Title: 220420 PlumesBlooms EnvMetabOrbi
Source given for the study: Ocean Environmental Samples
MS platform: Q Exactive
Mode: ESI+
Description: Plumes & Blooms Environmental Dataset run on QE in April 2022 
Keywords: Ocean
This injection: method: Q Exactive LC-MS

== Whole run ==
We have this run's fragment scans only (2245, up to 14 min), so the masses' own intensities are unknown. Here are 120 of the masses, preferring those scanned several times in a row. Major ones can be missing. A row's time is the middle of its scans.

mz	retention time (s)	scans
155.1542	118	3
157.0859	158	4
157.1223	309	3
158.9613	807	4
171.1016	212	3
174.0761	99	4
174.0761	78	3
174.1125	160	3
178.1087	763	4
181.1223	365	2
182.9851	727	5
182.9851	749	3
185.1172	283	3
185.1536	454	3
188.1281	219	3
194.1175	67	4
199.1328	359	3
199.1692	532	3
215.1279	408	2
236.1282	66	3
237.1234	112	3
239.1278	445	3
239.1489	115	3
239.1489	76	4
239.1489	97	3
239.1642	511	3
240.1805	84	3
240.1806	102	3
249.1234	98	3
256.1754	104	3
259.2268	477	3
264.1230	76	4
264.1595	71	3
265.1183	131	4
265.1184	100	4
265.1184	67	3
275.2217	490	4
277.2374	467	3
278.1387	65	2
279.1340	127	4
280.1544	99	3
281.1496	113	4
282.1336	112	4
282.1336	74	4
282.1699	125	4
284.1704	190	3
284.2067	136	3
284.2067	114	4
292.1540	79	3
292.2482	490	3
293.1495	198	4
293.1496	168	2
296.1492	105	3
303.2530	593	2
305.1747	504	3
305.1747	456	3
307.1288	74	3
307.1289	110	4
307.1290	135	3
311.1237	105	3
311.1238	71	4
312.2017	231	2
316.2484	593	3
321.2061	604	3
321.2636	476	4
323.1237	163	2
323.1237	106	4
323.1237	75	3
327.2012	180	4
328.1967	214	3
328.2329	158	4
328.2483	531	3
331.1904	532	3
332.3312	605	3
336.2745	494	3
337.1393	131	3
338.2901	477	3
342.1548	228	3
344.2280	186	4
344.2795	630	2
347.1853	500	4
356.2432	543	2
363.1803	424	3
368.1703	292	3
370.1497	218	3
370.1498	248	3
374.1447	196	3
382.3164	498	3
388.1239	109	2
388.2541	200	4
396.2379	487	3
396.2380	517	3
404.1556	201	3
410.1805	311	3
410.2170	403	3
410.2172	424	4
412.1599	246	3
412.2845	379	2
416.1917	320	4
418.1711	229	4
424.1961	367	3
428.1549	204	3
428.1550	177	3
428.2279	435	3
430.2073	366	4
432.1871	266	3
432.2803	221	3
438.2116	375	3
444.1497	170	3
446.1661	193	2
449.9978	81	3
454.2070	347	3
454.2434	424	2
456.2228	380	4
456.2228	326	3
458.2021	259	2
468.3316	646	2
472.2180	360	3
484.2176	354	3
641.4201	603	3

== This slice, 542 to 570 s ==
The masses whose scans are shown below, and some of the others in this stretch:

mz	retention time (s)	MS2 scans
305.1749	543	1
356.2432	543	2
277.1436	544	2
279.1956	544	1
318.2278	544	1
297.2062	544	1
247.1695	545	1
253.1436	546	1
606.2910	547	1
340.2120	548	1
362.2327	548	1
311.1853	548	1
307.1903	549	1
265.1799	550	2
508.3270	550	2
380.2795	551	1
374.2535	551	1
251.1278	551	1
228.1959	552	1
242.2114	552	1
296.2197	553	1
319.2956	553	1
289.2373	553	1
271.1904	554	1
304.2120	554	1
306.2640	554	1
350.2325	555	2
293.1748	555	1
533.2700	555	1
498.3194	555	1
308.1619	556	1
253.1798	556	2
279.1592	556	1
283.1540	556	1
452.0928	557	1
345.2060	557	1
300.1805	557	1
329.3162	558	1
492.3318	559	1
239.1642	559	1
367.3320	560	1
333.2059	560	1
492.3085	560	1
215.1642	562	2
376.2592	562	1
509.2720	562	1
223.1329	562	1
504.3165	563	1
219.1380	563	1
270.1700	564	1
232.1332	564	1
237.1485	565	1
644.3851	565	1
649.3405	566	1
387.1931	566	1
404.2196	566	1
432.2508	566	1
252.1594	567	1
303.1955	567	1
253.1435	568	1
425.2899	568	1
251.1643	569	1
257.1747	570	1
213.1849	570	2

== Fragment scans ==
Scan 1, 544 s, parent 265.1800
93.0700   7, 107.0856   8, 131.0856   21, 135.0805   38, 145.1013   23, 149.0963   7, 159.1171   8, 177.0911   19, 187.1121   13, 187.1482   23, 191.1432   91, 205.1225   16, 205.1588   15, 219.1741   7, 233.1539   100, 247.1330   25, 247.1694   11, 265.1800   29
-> Peaks explained: 233.1539 C15H21O2+, 191.1432 C13H19O+, 187.1482 C14H19+, 145.1013 C11H13+, 135.0805 C9H11O+, 131.0856 C10H11+. Ion formula C16H25O3+; adduct and structure open.

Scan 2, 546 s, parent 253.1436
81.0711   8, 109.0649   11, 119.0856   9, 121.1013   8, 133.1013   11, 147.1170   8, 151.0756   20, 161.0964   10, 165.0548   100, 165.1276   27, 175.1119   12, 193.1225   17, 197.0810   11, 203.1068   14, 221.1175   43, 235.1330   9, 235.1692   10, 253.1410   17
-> Fragments: 221.1175 C13H17O3+, 165.1276 C11H17O+, 165.0548 C9H9O3+, 151.0756 C9H11O2+. Ion formula C14H21O4+; adduct and structure open.

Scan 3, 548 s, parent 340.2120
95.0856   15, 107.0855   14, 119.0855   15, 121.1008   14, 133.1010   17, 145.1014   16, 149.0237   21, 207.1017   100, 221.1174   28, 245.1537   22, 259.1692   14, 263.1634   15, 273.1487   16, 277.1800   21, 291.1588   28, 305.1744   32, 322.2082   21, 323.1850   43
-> Likely formula C18H26O5 ([M+NH4]+, ion C18H30NO5+).

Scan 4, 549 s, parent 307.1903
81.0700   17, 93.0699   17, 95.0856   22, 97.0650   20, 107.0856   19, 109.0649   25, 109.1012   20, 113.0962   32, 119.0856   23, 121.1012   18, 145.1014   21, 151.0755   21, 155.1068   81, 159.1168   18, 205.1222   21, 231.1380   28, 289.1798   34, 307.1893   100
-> Assigned ions: 289.1798 C18H25O3+, 155.1068 C9H15O2+. Ion formula C18H27O4+; adduct and structure open.

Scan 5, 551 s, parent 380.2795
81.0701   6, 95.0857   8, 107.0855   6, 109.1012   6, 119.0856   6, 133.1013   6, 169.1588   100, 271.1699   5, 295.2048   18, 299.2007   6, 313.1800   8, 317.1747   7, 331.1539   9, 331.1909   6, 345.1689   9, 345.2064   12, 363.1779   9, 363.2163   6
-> Assigned product ions: 299.2007 C20H27O2+, 295.2048 C21H27O+, 169.1588 C11H21O+, 109.1012 C8H13+, 95.0857 C7H11+, 81.0701 C6H9+. Likely formula C22H34O4 ([M+NH4]+, ion C22H38NO4+).

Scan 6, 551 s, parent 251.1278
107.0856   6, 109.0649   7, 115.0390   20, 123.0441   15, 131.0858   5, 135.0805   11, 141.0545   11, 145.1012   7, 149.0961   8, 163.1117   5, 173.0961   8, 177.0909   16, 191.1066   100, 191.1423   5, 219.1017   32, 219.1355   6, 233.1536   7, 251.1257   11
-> Assigned ions: 219.1017 C13H15O3+, 191.1066 C12H15O2+, 177.0909 C11H13O2+, 115.0390 C5H7O3+. Ion formula C14H19O4+; adduct and structure open.

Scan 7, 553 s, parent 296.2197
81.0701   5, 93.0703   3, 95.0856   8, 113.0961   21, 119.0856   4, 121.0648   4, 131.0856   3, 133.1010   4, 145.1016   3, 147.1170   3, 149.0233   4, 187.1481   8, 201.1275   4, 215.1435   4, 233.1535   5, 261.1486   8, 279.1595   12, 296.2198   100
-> Fragments with one fitting formula: 113.0961 C7H13O+, 95.0856 C7H11+, 93.0703 C7H9+, 81.0701 C6H9+.

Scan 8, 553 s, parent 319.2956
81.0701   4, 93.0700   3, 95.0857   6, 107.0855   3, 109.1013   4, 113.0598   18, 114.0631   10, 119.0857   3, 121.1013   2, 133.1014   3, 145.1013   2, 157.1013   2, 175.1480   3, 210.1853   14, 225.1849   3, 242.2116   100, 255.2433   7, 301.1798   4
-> Fragments with one fitting formula: 113.0598 C6H9O2+, 95.0857 C7H11+. Formula candidates: C17H39N2O3+ 0.08.

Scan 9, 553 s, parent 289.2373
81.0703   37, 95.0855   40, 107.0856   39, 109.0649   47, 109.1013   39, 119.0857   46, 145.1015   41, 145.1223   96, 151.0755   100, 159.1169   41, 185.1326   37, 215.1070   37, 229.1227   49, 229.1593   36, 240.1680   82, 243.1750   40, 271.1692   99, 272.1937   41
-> Best ion formula, uncertain: C16H33O4+. Another ion of the same compound would help confirm this.

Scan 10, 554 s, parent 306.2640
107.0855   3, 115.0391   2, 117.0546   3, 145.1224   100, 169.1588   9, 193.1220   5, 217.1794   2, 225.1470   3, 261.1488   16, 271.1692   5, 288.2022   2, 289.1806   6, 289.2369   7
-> Best ion formula, uncertain: C16H36NO4+.

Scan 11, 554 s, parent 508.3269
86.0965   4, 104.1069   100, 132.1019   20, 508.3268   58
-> Assigned ions: 132.1019 C6H14NO2+, 104.1069 C5H14NO+. [M+H]+ of C28H45NO7; probably CCC=CCC=CCC=CCC=CCC=CCC(=O)OCC(O)COC(OCC[N+](C)(C)C)C(=O)[O-] or a near isomer.

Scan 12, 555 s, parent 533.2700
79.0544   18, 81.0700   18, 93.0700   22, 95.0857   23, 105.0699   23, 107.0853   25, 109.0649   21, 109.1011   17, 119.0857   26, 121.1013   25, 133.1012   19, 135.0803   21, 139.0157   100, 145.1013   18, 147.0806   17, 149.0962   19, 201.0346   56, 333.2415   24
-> Fragments with one fitting formula: 121.1013 C9H13+, 119.0857 C9H11+, 107.0853 C8H11+, 105.0699 C8H9+, 95.0857 C7H11+.

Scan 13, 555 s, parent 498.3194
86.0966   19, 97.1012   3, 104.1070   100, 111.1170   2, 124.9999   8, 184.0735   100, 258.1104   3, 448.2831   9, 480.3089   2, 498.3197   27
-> Fragments: 448.2831 C22H43NO6P+, 184.0735 C5H15NO4P+, 124.9999 C2H6O4P+, 104.1070 C5H14NO+, 86.0966 C5H12N+. A weak lead: LPC 15:0;O, C23H48NO8P, [M+H]+.

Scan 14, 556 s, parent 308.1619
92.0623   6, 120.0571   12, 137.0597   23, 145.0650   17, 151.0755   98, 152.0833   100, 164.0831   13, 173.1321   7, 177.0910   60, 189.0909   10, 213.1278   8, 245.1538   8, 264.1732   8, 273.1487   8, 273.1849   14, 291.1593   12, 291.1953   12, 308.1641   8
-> Fragments with one fitting formula: 173.1321 C13H17+, 151.0755 C9H11O2+, 137.0597 C8H9O2+. Formula candidates: C18H23NNaO2+ 0.09.

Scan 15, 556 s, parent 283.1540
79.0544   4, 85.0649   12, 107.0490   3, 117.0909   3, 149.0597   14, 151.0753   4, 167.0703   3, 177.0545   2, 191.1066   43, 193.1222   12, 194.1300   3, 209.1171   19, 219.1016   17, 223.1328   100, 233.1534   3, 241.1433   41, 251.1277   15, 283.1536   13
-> Peaks explained: 241.1433 C13H21O4+, 223.1328 C13H19O3+, 209.1171 C12H17O3+, 191.1066 C12H15O2+. Ion formula C15H23O5+; adduct and structure open.

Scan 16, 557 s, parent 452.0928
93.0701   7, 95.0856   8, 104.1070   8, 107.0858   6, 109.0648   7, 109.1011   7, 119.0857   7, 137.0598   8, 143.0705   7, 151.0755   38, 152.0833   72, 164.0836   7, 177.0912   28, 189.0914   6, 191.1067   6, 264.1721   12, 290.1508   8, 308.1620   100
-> Fragments with one fitting formula: 151.0755 C9H11O2+, 143.0705 C7H11O3+, 137.0598 C8H9O2+, 104.1070 C5H14NO+, 95.0856 C7H11+.

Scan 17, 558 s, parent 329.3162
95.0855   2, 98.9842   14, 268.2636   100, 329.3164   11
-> [M+H]+ of C19H40N2O2; a weak lead is N,N-dimethyl-3-(tetradecanoylamino)propan-1-amine oxide, CCCCCCCCCCCCCC(=O)NCCC[N+](C)(C)[O-] or something close to it. Likely class: Fatty Acyls.

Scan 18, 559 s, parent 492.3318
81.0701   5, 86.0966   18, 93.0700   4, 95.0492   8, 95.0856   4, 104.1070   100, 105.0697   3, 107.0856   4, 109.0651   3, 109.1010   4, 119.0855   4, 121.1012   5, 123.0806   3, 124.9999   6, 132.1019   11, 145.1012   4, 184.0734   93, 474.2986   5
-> Formula candidates: C28H46NO6+ 0.89. Under C28H46NO6+: assigned ions: 132.1019 C6H14NO2+, 121.1012 C9H13+, 104.1070 C5H14NO+, 95.0492 C6H7O+, 86.0966 C5H12N+, 81.0701 C6H9+.

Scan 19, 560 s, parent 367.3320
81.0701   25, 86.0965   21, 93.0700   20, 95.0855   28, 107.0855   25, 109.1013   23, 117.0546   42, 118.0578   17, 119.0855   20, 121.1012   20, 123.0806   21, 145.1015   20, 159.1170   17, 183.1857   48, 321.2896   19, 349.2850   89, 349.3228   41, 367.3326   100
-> Precursor loses C2H6O to 321.2896. Likely formula C22H42N2O2 ([M+H]+, ion C22H43N2O2+). A better scan would help confirm this.
Chance of each structure for C22H42N2O2 [M+H]+:
- 1,13-diazacyclotetracosane-2,14-dione, O=C1CCCCCCCCCCNC(=O)CCCCCCCCCCN1 (0.22)
- something else (0.78)

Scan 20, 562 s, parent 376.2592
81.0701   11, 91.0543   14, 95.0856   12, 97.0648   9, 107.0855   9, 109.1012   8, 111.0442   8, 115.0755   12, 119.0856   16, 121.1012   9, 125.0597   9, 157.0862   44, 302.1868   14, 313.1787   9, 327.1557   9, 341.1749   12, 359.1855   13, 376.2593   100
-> Fragments with one fitting formula: 157.0862 C8H13O3+, 119.0856 C9H11+, 115.0755 C6H11O2+, 95.0856 C7H11+, 91.0543 C7H7+. Formula candidates: C21H34N3O3+ 0.44.

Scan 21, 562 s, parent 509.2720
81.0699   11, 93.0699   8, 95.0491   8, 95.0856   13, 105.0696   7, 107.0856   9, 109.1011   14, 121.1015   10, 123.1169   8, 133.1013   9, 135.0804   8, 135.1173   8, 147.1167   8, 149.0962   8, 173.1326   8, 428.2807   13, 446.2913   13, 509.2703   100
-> Likely formula C25H42O9 ([M+Na]+, ion C25H42NaO9+). Another ion of the same compound would help confirm this.

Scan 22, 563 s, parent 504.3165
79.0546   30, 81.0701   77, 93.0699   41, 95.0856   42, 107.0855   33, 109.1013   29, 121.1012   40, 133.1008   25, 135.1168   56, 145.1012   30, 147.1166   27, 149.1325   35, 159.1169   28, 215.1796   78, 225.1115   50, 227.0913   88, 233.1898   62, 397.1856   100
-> Comes out with scan 21, and the two masses fit one molecule, C25H42O9, as [M+Na]+ there and [M+NH4]+ here. That would make the ion C25H46NO9+.

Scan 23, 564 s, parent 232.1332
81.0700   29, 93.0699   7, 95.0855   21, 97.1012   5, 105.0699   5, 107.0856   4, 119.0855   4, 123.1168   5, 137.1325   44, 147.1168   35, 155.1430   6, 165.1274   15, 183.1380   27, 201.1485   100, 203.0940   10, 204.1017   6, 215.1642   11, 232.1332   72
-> Peaks explained: 204.1017 C12H14NO2+, 165.1274 C11H17O+, 147.1168 C11H15+, 95.0855 C7H11+, 93.0699 C7H9+, 81.0700 C6H9+. Best ion formula, uncertain: C14H18NO2+.

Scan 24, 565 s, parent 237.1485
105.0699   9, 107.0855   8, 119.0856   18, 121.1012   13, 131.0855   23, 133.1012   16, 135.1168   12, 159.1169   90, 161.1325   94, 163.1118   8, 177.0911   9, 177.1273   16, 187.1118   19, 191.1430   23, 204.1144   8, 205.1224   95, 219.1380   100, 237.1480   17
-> Assigned ions: 219.1380 C14H19O2+, 205.1224 C13H17O2+, 161.1325 C12H17+, 159.1169 C12H15+. Likely formula C14H20O3 ([M+H]+, ion C14H21O3+).

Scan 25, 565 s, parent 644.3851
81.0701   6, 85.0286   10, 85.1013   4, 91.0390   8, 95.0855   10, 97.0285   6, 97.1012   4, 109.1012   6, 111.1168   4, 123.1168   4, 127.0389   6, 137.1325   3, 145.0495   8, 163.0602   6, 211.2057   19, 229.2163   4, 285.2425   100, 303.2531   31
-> Assigned product ions: 303.2531 C17H35O4+, 285.2425 C17H33O3+, 211.2057 C14H27O+, 145.0495 C6H9O4+, 95.0855 C7H11+, 85.0286 C4H5O2+. Best ion formula, uncertain: C29H58NO14+.

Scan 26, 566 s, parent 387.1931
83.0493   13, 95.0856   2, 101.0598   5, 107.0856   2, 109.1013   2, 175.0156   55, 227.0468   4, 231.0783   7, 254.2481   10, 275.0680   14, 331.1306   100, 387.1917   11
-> Precursor loses C4H8 to 331.1306. Peaks explained: 101.0598 C5H9O2+, 83.0493 C5H7O+. Likely formula C21H26N2O5 ([M+H]+, ion C21H27N2O5+).

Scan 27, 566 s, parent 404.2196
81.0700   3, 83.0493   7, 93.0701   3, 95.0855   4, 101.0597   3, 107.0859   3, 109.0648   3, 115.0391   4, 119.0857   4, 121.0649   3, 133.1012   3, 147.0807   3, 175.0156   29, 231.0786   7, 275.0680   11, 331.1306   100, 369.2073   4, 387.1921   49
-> Comes out with scan 26, and together they fit one molecule, C21H26N2O5, as [M+H]+ there and [M+NH4]+ here. From this scan alone: Reads as metal adduct ion.

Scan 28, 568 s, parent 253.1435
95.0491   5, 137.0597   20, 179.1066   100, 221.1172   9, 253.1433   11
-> Assigned product ions: 179.1066 C11H15O2+, 137.0597 C8H9O2+. Likely formula C14H20O4 ([M+H]+, ion C14H21O4+).

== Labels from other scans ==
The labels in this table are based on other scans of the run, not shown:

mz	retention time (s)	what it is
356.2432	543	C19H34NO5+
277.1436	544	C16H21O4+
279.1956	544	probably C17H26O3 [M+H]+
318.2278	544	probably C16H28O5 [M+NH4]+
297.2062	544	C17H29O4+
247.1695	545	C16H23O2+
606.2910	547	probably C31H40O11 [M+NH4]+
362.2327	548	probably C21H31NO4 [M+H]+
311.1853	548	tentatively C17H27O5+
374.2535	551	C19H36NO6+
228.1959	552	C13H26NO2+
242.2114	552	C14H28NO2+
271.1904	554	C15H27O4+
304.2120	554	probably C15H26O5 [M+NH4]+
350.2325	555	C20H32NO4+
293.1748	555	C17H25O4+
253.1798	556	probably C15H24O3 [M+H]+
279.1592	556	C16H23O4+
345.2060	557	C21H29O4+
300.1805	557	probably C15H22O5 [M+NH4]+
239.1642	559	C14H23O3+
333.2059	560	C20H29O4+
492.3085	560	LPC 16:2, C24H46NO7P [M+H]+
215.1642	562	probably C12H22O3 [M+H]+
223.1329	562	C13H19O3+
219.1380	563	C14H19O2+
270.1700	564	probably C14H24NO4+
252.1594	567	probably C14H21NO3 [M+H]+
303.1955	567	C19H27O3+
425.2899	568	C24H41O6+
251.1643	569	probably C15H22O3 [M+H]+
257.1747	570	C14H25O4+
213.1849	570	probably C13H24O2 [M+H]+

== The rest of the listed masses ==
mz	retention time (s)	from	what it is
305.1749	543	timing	probably [M+H-H2O]+ of the molecule that gives 340.2120 (C18H26O5)
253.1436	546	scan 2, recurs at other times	C14H21O4+ (perhaps background, or a peak's tail)
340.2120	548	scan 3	probably C18H26O5 [M+NH4]+
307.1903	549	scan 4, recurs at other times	C18H27O4+ (perhaps background, or a peak's tail)
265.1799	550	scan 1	C16H25O3+
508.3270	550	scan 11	likely CCC=CCC=CCC=CCC=CCC=CCC(=O)OCC(O)COC(OCC[N+](C)(C)C)C(=O)[O-] or an isomer, C28H45NO7 [M+H]+
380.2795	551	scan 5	probably C22H34O4 [M+NH4]+
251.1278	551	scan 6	C14H19O4+
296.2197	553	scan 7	unknown
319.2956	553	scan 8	unknown
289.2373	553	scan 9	tentatively C16H33O4+
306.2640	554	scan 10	tentatively C16H36NO4+
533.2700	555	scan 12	unknown
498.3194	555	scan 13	tentatively LPC 15:0;O, C23H48NO8P [M+H]+
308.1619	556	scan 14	unknown
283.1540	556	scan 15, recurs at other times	C15H23O5+ (perhaps background, or a peak's tail)
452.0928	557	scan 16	unknown
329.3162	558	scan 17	tentatively N,N-dimethyl-3-(tetradecanoylamino)propan-1-amine oxide or an isomer, C19H40N2O2 [M+H]+, usually a lab contaminant
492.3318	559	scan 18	unknown
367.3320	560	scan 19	probably C22H42N2O2 [M+H]+
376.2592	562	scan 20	unknown
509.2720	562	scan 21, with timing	probably [M+Na]+ of the molecule that gives 504.3165 (C25H42O9)
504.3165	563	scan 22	probably C25H42O9 [M+NH4]+
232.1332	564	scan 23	tentatively C14H18NO2+
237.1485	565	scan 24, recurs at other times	probably C14H20O3 [M+H]+ (perhaps background, or a peak's tail)
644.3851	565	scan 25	tentatively C29H58NO14+
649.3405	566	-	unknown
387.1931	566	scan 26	probably C21H26N2O5 [M+H]+
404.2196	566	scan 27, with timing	probably [M+NH4]+ of the molecule that gives 387.1931 (C21H26N2O5)
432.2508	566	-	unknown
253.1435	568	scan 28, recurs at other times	probably C14H20O4 [M+H]+ (perhaps background, or a peak's tail)

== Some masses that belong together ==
- At 548 s, 2 masses probably come from one molecule, C18H26O5: 340.2120 [M+NH4]+ and 305.1749 [M+H-H2O]+.
- At 563 s, 2 masses probably come from one molecule, C25H42O9: 504.3165 [M+NH4]+ and 509.2720 [M+Na]+.
- At 566 s, 2 masses probably come from one molecule, C21H26N2O5: 387.1931 [M+H]+ and 404.2196 [M+NH4]+.